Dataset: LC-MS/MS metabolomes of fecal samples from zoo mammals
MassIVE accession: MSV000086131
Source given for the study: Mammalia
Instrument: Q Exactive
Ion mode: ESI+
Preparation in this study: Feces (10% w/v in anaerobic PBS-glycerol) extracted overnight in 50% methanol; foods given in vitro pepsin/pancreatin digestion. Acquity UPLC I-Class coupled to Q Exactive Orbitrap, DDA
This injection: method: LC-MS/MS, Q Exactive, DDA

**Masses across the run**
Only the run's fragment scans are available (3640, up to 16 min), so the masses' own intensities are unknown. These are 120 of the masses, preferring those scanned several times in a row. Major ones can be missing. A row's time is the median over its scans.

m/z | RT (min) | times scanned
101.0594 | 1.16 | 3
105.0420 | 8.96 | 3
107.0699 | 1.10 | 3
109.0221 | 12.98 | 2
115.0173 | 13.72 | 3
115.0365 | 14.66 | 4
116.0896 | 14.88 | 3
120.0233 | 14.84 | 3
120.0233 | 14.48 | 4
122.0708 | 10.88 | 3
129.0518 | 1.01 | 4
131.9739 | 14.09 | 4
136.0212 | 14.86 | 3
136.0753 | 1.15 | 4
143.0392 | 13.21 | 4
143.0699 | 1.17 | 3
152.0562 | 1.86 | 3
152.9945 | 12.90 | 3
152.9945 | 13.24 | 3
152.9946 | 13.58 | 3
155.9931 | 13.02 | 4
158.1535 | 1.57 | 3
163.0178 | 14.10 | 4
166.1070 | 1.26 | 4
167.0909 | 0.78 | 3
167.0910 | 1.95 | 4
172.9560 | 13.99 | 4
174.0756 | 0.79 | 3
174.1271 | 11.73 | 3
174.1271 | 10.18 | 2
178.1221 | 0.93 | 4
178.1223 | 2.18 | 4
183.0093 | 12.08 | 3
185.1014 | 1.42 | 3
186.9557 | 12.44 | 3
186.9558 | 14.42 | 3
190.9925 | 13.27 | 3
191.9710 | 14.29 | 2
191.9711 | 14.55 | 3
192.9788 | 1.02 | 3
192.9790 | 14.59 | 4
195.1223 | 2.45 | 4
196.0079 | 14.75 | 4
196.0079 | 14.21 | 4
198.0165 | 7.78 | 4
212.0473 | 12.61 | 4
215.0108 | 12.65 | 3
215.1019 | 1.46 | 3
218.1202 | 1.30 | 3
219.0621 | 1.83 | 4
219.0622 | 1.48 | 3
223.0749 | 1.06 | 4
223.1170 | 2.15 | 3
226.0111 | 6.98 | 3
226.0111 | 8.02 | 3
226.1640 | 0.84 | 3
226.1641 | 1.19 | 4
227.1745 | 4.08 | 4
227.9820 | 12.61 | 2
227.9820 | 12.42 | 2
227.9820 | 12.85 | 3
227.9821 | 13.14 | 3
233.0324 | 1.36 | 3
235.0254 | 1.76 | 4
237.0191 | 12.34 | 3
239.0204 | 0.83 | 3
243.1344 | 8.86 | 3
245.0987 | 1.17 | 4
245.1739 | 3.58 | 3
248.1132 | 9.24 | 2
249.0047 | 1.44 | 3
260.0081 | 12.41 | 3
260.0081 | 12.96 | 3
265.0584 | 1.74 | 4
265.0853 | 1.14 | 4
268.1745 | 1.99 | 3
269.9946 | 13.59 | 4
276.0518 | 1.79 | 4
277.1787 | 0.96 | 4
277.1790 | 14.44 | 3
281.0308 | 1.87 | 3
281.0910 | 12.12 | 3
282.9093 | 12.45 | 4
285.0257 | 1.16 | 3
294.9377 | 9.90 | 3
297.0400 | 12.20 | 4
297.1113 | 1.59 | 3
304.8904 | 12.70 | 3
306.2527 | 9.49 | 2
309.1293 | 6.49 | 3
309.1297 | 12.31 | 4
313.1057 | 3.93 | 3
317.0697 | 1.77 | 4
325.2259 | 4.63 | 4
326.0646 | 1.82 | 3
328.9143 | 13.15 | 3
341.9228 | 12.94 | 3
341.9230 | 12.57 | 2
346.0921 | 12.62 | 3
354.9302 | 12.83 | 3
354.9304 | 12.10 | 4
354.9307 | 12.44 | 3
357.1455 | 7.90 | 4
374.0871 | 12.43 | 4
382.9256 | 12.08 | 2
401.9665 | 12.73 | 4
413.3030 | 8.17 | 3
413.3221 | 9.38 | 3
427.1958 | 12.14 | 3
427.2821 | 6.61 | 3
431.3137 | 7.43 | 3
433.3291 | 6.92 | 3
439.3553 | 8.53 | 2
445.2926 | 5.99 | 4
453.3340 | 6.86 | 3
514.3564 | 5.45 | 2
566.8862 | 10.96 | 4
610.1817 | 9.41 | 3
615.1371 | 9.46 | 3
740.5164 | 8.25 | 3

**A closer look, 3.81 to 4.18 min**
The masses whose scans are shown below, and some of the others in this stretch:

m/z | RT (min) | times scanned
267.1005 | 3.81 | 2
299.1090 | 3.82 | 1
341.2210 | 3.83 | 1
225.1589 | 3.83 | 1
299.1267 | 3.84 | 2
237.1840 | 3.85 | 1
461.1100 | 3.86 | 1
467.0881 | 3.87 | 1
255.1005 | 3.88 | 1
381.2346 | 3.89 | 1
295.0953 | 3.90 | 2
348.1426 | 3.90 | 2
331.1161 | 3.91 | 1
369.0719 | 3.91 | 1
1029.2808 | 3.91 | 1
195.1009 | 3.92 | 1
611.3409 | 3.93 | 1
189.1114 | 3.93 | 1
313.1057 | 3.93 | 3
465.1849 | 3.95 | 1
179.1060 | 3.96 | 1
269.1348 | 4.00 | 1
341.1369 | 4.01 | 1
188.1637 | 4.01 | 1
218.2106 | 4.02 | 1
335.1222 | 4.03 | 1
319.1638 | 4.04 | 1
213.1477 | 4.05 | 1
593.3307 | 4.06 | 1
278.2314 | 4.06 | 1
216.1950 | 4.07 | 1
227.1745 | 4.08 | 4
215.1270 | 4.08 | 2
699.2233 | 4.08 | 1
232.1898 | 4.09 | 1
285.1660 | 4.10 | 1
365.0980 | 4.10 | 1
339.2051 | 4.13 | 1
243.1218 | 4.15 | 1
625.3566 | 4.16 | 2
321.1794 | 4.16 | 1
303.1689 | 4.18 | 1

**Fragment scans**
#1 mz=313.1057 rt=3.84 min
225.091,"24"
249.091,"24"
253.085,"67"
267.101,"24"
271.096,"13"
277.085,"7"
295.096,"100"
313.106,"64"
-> Likely formula C18H16O5 ([M+H]+, ion C18H17O5+).
Assigned peaks:
  225.091 = C15H13O2+ (loss of C3H4O3)
  249.091 = C17H13O2+ (loss of CH2O2 + H2O)
  253.085 = C16H13O3+ (loss of C2H4O2)
  267.101 = C17H15O3+ (loss of CH2O2)
  271.096 = C16H15O4+ (loss of C2H2O)
  277.085 = C18H13O3+ (loss of 2 H2O)
  295.096 = C18H15O4+ (loss of H2O)
  313.106 = C18H17O5+ (precursor)

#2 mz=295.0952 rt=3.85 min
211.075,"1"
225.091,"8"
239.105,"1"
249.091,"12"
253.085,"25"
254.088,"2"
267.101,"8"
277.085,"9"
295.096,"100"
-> Appears at about the same time as scan 1, and the two masses fit one molecule, C18H16O5, as [M+H]+ there and [M+H-H2O]+ here. The ion is then C18H15O4+.
Assigned peaks:
  211.075 = C14H11O2+ (loss of C4H4O2)
  225.091 = C15H13O2+ (loss of C3H2O2)
  249.091 = C17H13O2+ (loss of CH2O2)
  253.085 = C16H13O3+ (loss of C2H2O)
  267.101 = C17H15O3+ (loss of CO)
  277.085 = C18H13O3+ (loss of H2O)
  295.096 = C18H15O4+ (precursor)

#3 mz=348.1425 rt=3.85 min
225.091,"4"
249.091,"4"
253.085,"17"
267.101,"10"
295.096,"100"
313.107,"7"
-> The ion is C18H22NO6+.
Assigned peaks:
  225.091 = C15H13O2+ (loss of C3H9NO4)
  249.091 = C17H13O2+
  253.085 = C16H13O3+
  267.101 = C17H15O3+
  295.096 = C18H15O4+ (loss of 2 H2O + NH3)
  313.107 = C18H17O5+ (loss of H2O + NH3)

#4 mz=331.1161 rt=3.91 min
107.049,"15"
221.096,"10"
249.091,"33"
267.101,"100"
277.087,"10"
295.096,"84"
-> Likely formula C18H18O6 ([M+H]+, ion C18H19O6+).
Chance of each structure for C18H18O6 [M+H]+:
  O=C(O)CCc1ccc(O)c(-c2cc(CCC(=O)O)ccc2O)c1, p=26%
  O=C(O)CCc1ccc(Oc2cc(CCC(=O)O)ccc2O)cc1, p=8%
  not listed, p=66%
Assigned peaks:
  107.049 = C7H7O+
  221.096 = C16H13O+ (loss of C2H6O5)
  249.091 = C17H13O2+
  267.101 = C17H15O3+ (loss of CH2O2 + H2O)
  295.096 = C18H15O4+ (loss of 2 H2O)

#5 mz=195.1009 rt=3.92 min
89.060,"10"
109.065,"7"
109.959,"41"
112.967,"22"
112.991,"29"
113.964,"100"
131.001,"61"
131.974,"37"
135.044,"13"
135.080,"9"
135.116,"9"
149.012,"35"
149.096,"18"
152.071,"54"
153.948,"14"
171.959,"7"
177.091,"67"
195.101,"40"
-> Ion formula probably C11H15O3+. This ion alone may not settle the call. Much of the strong signal is not assigned to this ion.

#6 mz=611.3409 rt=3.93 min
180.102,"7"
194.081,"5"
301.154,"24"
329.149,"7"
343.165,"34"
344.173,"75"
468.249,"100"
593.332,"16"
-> Likely formula C33H46N4O7 ([M+H]+, ion C33H47N4O7+). Likely class: Tetrapyrroles and derivatives.
Assigned peaks:
  180.102 = C10H14NO2+
  194.081 = C10H12NO3+
  301.154 = C17H21N2O3+
  329.149 = C18H21N2O4+
  343.165 = C19H23N2O4+
  344.173 = C19H24N2O4+•
  468.249 = C26H34N3O5+ (loss of C7H13NO2)
  593.332 = C33H45N4O6+ (loss of H2O)

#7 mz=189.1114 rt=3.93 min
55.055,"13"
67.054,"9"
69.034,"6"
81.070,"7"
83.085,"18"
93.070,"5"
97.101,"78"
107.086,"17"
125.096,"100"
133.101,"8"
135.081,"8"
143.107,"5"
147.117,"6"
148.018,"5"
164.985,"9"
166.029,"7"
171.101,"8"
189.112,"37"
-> Likely formula C9H16O4 ([M+H]+, ion C9H17O4+). Likely class: Fatty Acyls.
Chance of each structure for C9H16O4 [M+H]+:
  Azelaic acid, O=C(O)CCCCCCCC(=O)O, p=50%
  3-ethylheptanedioic acid, CCC(CCCC(=O)O)CC(=O)O, p=3%
  3,4-dimethylheptanedioic acid, CC(CCC(=O)O)C(C)CC(=O)O, p=3%
  not listed, p=44%
Assigned peaks:
  55.055 = C4H7+ (loss of C5H10O4)
  67.054 = C5H7+ (loss of C4H10O4)
  69.034 = C4H5O+ (loss of C5H12O3)
  81.070 = C6H9+ (loss of C3H8O4)
  83.085 = C6H11+ (loss of C3H6O4)
  93.070 = C7H9+
  97.101 = C7H13+ (loss of C2H4O4)
  107.086 = C8H11+
  125.096 = C8H13O+ (loss of CH2O2 + H2O)
  135.081 = C9H11O+ (loss of 3 H2O)
  143.107 = C8H15O2+ (loss of CH2O2)
  171.101 = C9H15O3+ (loss of H2O)
  189.112 = C9H17O4+ (precursor)

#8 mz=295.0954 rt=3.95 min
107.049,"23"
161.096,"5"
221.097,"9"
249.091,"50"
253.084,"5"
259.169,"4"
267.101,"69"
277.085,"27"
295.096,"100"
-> Elutes with scan 1, and together they fit one molecule, C18H16O5, as [M+H]+ there and [M+H-H2O]+ here. The ion is then C18H15O4+.
Assigned peaks:
  107.049 = C7H7O+ (loss of C11H8O3)
  221.097 = C16H13O+ (loss of C2H2O3)
  249.091 = C17H13O2+ (loss of CH2O2)
  267.101 = C17H15O3+ (loss of CO)
  277.085 = C18H13O3+ (loss of H2O)
  295.096 = C18H15O4+ (precursor)

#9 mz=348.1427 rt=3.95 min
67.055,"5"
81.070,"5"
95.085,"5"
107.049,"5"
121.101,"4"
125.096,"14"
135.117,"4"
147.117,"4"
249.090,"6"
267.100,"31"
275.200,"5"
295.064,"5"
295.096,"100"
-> Comes out with scan 4, and together they fit one molecule, C18H18O6, as [M+H]+ there and [M+NH4]+ here. So this ion is probably C18H22NO6+.
Chance of each structure for C18H18O6 [M+NH4]+:
  2,2-bis[(2-hydroxyphenyl)methyl]butanedioic acid, O=C(O)CC(Cc1ccccc1O)(Cc1ccccc1O)C(=O)O, p=7%
  O=C(O)CCc1ccc(O)c(-c2cc(CCC(=O)O)ccc2O)c1, p=4%
  not listed, p=89%
Assigned peaks:
  67.055 = C5H7+
  81.070 = C6H9+
  95.085 = C7H11+
  107.049 = C7H7O+
  121.101 = C9H13+
  125.096 = C8H13O+
  135.117 = C10H15+
  147.117 = C11H15+
  267.100 = C17H15O3+
  295.096 = C18H15O4+ (loss of 2 H2O + NH3)

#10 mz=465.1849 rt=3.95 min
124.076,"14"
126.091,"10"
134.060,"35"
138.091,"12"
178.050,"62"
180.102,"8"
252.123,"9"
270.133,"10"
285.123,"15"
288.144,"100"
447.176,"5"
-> Neutral losses: C6H12O6 to 285.123. Tentative formulas, best first: C22H29N2O9+ 0.85. The first would be C22H28N2O9 as [M+H]+. If C22H29N2O9+: fragment formulas: 447.176 C22H27N2O8+, 288.144 C13H22NO6+, 285.123 C16H17N2O3+, 270.133 C13H20NO5+, 252.123 C13H18NO4+, 180.102 C10H14NO2+, 178.050 C9H8NO3+, 138.091 C8H12NO+, 134.060 C8H8NO+, 126.091 C7H12NO+, 124.076 C7H10NO+. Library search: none.

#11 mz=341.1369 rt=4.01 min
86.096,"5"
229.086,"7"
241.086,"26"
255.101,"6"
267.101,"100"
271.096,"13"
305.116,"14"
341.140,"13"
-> The ion is C20H21O5+.
Assigned peaks:
  229.086 = C14H13O3+ (loss of C6H8O2)
  241.086 = C15H13O3+ (loss of C5H8O2)
  255.101 = C16H15O3+ (loss of C4H6O2)
  267.101 = C17H15O3+ (loss of C3H6O2)
  271.096 = C16H15O4+ (loss of C4H6O)
  305.116 = C20H17O3+ (loss of 2 H2O)
  341.140 = C20H21O5+ (precursor)

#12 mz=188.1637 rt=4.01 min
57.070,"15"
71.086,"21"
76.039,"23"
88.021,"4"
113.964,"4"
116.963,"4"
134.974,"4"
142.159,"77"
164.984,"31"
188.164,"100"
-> Likely formula C10H21NO2 ([M+H]+, ion C10H22NO2+). Likely class: Carboxylic acids and derivatives.
Chance of each structure for C10H21NO2 [M+H]+:
  2-(octylamino)acetic acid, CCCCCCCCNCC(=O)O, p=24%
  not listed, p=76%
Assigned peaks:
  57.070 = C4H9+ (loss of C6H13NO2)
  71.086 = C5H11+ (loss of C5H11NO2)
  76.039 = C2H6NO2+ (loss of C8H16)
  142.159 = C9H20N+ (loss of CH2O2)
  188.164 = C10H22NO2+ (precursor)

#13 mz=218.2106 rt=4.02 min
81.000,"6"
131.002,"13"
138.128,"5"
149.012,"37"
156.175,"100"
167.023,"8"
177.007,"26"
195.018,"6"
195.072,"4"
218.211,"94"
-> Likely formula C12H27NO2 ([M+H]+, ion C12H28NO2+). Likely class: Organonitrogen compounds.
Chance of each structure for C12H27NO2 [M+H]+:
  2-[2-(octylamino)ethoxy]ethanol, CCCCCCCCNCCOCCO, p=29%
  not listed, p=71%
Assigned peaks:
  138.128 = C9H16N+
  156.175 = C10H22N+ (loss of C2H6O2)
  218.211 = C12H28NO2+ (precursor)

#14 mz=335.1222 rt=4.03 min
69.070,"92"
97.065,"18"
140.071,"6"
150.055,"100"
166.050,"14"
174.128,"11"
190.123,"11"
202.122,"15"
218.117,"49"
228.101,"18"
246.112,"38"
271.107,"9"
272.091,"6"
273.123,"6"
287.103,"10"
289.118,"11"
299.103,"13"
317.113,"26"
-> The ion is C16H19N2O6+.
Assigned peaks:
  69.070 = C5H9+
  97.065 = C6H9O+
  140.071 = C7H10NO2+ (loss of C9H9NO4)
  150.055 = C8H8NO2+ (loss of C8H11NO4)
  166.050 = C8H8NO3+ (loss of C8H11NO3)
  174.128 = C12H16N+ (loss of C4H3NO6)
  190.123 = C12H16NO+ (loss of C4H3NO5)
  202.122 = C13H16NO+ (loss of C3H3NO5)
  218.117 = C13H16NO2+ (loss of C3H3NO4)
  228.101 = C14H14NO2+ (loss of C2H5NO4)
  246.112 = C14H16NO3+ (loss of C2H3NO3)
  271.107 = C15H15N2O3+ (loss of CH2O2 + H2O)
  272.091 = C15H14NO4+ (loss of CH5NO2)
  273.123 = C15H17N2O3+ (loss of CH2O3)
  287.103 = C15H15N2O4+ (loss of CH4O2)
  289.118 = C15H17N2O4+ (loss of CH2O2)
  299.103 = C16H15N2O4+ (loss of 2 H2O)
  317.113 = C16H17N2O5+ (loss of H2O)

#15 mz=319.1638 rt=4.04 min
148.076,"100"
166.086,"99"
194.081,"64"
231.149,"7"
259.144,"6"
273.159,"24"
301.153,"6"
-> Likely formula C17H22N2O4 ([M+H]+, ion C17H23N2O4+).
Assigned peaks:
  148.076 = C9H10NO+ (loss of C8H13NO3)
  166.086 = C9H12NO2+ (loss of C8H11NO2)
  194.081 = C10H12NO3+ (loss of C7H11NO)
  231.149 = C14H19N2O+ (loss of C3H4O3)
  259.144 = C15H19N2O2+ (loss of C2H4O2)
  273.159 = C16H21N2O2+ (loss of CH2O2)

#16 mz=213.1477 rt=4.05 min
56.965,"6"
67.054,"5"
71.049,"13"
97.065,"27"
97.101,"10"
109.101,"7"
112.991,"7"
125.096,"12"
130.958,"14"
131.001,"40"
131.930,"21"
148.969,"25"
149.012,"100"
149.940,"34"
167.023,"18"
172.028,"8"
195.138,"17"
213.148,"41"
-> The ion is C12H21O3+. This scan alone may not settle the call. Much of the strong signal is not assigned to this ion.

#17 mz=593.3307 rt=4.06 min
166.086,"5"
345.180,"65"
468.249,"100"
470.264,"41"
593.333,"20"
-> [M+H]+ of C33H44N4O6; best candidate, uncertain: Urobilinogen, CCC1=C(C)C(Cc2[nH]c(Cc3[nH]c(CC4NC(=O)C(C)=C4CC)c(C)c3CCC(=O)O)c(CCC(=O)O)c2C)NC1=O. Likely class: Tetrapyrroles and derivatives.
Chance of each structure for C33H44N4O6 [M+H]+:
  Urobilinogen, CCC1=C(C)C(Cc2[nH]c(Cc3[nH]c(CC4NC(=O)C(C)=C4CC)c(C)c3CCC(=O)O)c(CCC(=O)O)c2C)NC1=O, p=57%
  CCC=C(C)C(Cc1[nH]c(C=C2N=C(CC3NC(=O)C(C)=C3CC)C(C)=C2CCC(=O)O)c(CCC(=O)O)c1C)NC=O, p=4%
  CCC1=C(C)C(Cc2[nH]c(Cc3[nH]c(CC4NC(=O)C(CC)=C4C)c(C)c3CCC(=O)O)c(CCC(=O)O)c2C)NC1=O, p=4%
  not listed, p=35%
Assigned peaks:
  166.086 = C9H12NO2+
  345.180 = C19H25N2O4+
  468.249 = C26H34N3O5+ (loss of C7H11NO)
  470.264 = C26H36N3O5+ (loss of C7H9NO)
  593.333 = C33H45N4O6+ (precursor)

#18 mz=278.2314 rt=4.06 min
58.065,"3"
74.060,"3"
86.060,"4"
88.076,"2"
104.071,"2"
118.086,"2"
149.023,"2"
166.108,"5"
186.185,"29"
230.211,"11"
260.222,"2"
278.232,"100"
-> The ion is C14H32NO4+. Likely class: Organonitrogen compounds.
Assigned peaks:
  58.065 = C3H8N+
  74.060 = C3H8NO+
  86.060 = C4H8NO+
  88.076 = C4H10NO+ (loss of C10H22O3)
  104.071 = C4H10NO2+ (loss of C10H22O2)
  118.086 = C5H12NO2+ (loss of C9H20O2)
  166.108 = C6H16NO4+ (loss of C8H16)
  186.185 = C11H24NO+ (loss of C3H8O3)
  230.211 = C13H28NO2+ (loss of CH4O2)
  260.222 = C14H30NO3+ (loss of H2O)
  278.232 = C14H32NO4+ (precursor)

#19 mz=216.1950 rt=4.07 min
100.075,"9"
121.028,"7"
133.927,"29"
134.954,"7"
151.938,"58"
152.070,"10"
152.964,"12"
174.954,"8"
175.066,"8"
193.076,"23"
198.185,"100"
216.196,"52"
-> Likely formula C12H25NO2 ([M+H]+, ion C12H26NO2+).

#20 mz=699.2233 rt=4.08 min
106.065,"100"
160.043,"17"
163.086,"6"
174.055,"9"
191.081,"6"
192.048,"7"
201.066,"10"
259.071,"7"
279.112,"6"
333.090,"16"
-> The ion is C32H39N6O8S2+. Likely class: Peptidomimetics.
Assigned peaks:
  106.065 = C7H8N+
  160.043 = C6H10NO2S+
  163.086 = C9H11N2O+
  174.055 = C10H8NO2+
  191.081 = C10H11N2O2+
  192.048 = C10H10NOS+

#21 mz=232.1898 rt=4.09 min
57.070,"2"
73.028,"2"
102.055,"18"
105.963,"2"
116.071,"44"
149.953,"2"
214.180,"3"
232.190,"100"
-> Likely formula C12H25NO3 ([M+H]+, ion C12H26NO3+).
Assigned peaks:
  57.070 = C4H9+ (loss of C8H17NO3)
  73.028 = C3H5O2+ (loss of C9H21NO)
  102.055 = C4H8NO2+ (loss of C8H18O)
  116.071 = C5H10NO2+ (loss of C7H16O)
  214.180 = C12H24NO2+ (loss of H2O)
  232.190 = C12H26NO3+ (precursor)

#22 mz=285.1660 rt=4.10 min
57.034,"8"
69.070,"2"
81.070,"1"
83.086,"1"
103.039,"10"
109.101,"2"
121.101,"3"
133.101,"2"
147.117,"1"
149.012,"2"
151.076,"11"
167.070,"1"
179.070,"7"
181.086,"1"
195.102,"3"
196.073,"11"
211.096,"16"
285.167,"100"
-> Fragments with one fitting formula: 147.117 C11H15+, 133.101 C10H13+, 121.101 C9H13+, 109.101 C8H13+, 103.039 C4H7O3+, 83.086 C6H11+, 81.070 C6H9+, 69.070 C5H9+, 57.034 C3H5O+. No confident formula. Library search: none.

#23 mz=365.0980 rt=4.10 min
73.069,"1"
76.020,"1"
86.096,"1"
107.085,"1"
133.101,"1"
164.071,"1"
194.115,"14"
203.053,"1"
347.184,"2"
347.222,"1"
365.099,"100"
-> Ion formula probably C19H18NaO6+.

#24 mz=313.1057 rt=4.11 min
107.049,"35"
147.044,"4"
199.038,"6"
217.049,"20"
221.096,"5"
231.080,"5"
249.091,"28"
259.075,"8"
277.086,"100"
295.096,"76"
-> This mass peaks at the same time as that of scan 4, and the two masses fit one molecule, C18H18O6, as [M+H]+ there and [M+H-H2O]+ here. That would make the ion C18H17O5+.
Assigned peaks:
  107.049 = C7H7O+
  147.044 = C9H7O2+ (loss of C9H10O3)
  199.038 = C12H7O3+ (loss of C6H10O2)
  217.049 = C12H9O4+ (loss of C6H8O)
  221.096 = C16H13O+ (loss of C2H4O4)
  231.080 = C17H11O+
  249.091 = C17H13O2+ (loss of CH2O2 + H2O)
  259.075 = C18H11O2+ (loss of 3 H2O)
  277.086 = C18H13O3+ (loss of 2 H2O)
  295.096 = C18H15O4+ (loss of H2O)

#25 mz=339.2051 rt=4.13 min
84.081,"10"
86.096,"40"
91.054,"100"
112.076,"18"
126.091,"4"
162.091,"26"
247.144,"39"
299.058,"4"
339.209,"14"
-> Level 3: related to the [M]+ ion of Denatonium, CC[N+](CC)(CC(=O)Nc1c(C)cccc1C)Cc1ccccc1, with +O -H2 (+13.9793 Da). (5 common, 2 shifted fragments) That gives C21H27N2O2+. Reads as CH2 oxidized to a carbonyl. Treat the relationship as a lead only.
Assigned peaks:
  84.081 = C5H10N+
  86.096 = C5H12N+
  91.054 = C7H7+
  112.076 = C6H10NO+
  162.091 = C10H12NO+ (loss of C11H15NO)
  247.144 = C14H19N2O2+ (loss of C7H8)
  339.209 = C21H27N2O2+ (precursor)

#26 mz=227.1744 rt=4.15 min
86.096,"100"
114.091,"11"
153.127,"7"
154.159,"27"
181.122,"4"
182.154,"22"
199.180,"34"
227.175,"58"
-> Likely formula C12H22N2O2 ([M+H]+, ion C12H23N2O2+). Likely class: Carboxylic acids and derivatives.
Chance of each structure for C12H22N2O2 [M+H]+:
  Cyclo(L-leucyl-leucyl), CC(C)CC1NC(=O)C(CC(C)C)NC1=O, p=51%
  Cyclo-(Leu-Ile), CCC(C)C1N=C(O)C(CC(C)C)N=C1O, p=4%
  not listed, p=45%
Assigned peaks:
  86.096 = C5H12N+ (loss of C7H11NO2)
  114.091 = C6H12NO+ (loss of C6H11NO)
  153.127 = C10H17O+ (loss of C2H6N2O)
  154.159 = C10H20N+ (loss of C2H3NO2)
  181.122 = C11H17O2+ (loss of CH6N2)
  182.154 = C11H20NO+ (loss of CH3NO)
  199.180 = C11H23N2O+ (loss of CO)
  227.175 = C12H23N2O2+ (precursor)

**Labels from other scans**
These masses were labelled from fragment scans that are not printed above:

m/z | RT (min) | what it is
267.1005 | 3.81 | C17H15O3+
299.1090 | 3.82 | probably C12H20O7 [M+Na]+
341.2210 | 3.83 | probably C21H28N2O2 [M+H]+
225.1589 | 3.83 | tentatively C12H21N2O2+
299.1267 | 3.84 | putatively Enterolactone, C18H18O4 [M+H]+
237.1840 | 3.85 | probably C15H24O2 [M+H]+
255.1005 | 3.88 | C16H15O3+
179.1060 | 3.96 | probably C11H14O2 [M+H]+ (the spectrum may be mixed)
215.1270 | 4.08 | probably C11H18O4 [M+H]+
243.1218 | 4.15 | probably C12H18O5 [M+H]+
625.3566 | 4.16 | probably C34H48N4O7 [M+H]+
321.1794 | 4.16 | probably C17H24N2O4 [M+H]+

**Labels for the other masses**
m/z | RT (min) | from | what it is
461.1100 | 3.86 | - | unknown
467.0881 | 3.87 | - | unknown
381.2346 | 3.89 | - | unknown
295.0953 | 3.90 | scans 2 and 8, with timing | probably [M+H-2H2O]+ of the molecule that gives 331.1161 (C18H18O6)
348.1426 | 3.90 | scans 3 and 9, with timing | probably [M+NH4]+ of the molecule that gives 331.1161 (C18H18O6)
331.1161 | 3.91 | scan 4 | probably C18H18O6 [M+H]+
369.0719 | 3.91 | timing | probably [M+K]+ of the molecule that gives 331.1161 (C18H18O6)
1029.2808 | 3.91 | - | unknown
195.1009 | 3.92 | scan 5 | tentatively C11H15O3+ (the spectrum may be mixed)
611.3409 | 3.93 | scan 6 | probably C33H46N4O7 [M+H]+
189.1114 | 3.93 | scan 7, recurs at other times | probably C9H16O4 [M+H]+ (perhaps background, or a peak's tail)
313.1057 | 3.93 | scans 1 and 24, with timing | probably [M+H-H2O]+ of the molecule that gives 331.1161 (C18H18O6)
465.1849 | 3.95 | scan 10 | unknown
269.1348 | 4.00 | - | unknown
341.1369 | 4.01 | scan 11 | C20H21O5+
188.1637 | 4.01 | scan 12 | probably C10H21NO2 [M+H]+
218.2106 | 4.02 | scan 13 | probably C12H27NO2 [M+H]+
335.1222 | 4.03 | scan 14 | C16H19N2O6+
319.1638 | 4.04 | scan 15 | probably C17H22N2O4 [M+H]+
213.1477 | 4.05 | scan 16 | probably C12H21O3+ (the spectrum may be mixed)
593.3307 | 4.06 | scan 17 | tentatively Urobilinogen, C33H44N4O6 [M+H]+
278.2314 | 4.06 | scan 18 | C14H32NO4+
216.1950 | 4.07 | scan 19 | probably C12H25NO2 [M+H]+
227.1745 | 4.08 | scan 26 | probably C12H22N2O2 [M+H]+
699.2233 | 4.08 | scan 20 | C32H39N6O8S2+
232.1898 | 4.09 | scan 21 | probably C12H25NO3 [M+H]+
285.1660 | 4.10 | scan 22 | unknown
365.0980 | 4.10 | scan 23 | tentatively C19H18NaO6+
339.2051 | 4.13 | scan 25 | C21H27N2O2+
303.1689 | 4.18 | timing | probably [M+H-H2O]+ of the molecule that gives 321.1794 (C17H24N2O4)

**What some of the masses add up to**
- At 3.91 min, 5 masses probably come from one molecule, C18H18O6: 331.1161 [M+H]+, 348.1426 [M+NH4]+, 369.0719 [M+K]+, 313.1057 [M+H-H2O]+ and 295.0953 [M+H-2H2O]+.
- At 4.16 min, 2 masses probably come from one molecule, C17H24N2O4: 321.1794 [M+H]+ and 303.1689 [M+H-H2O]+.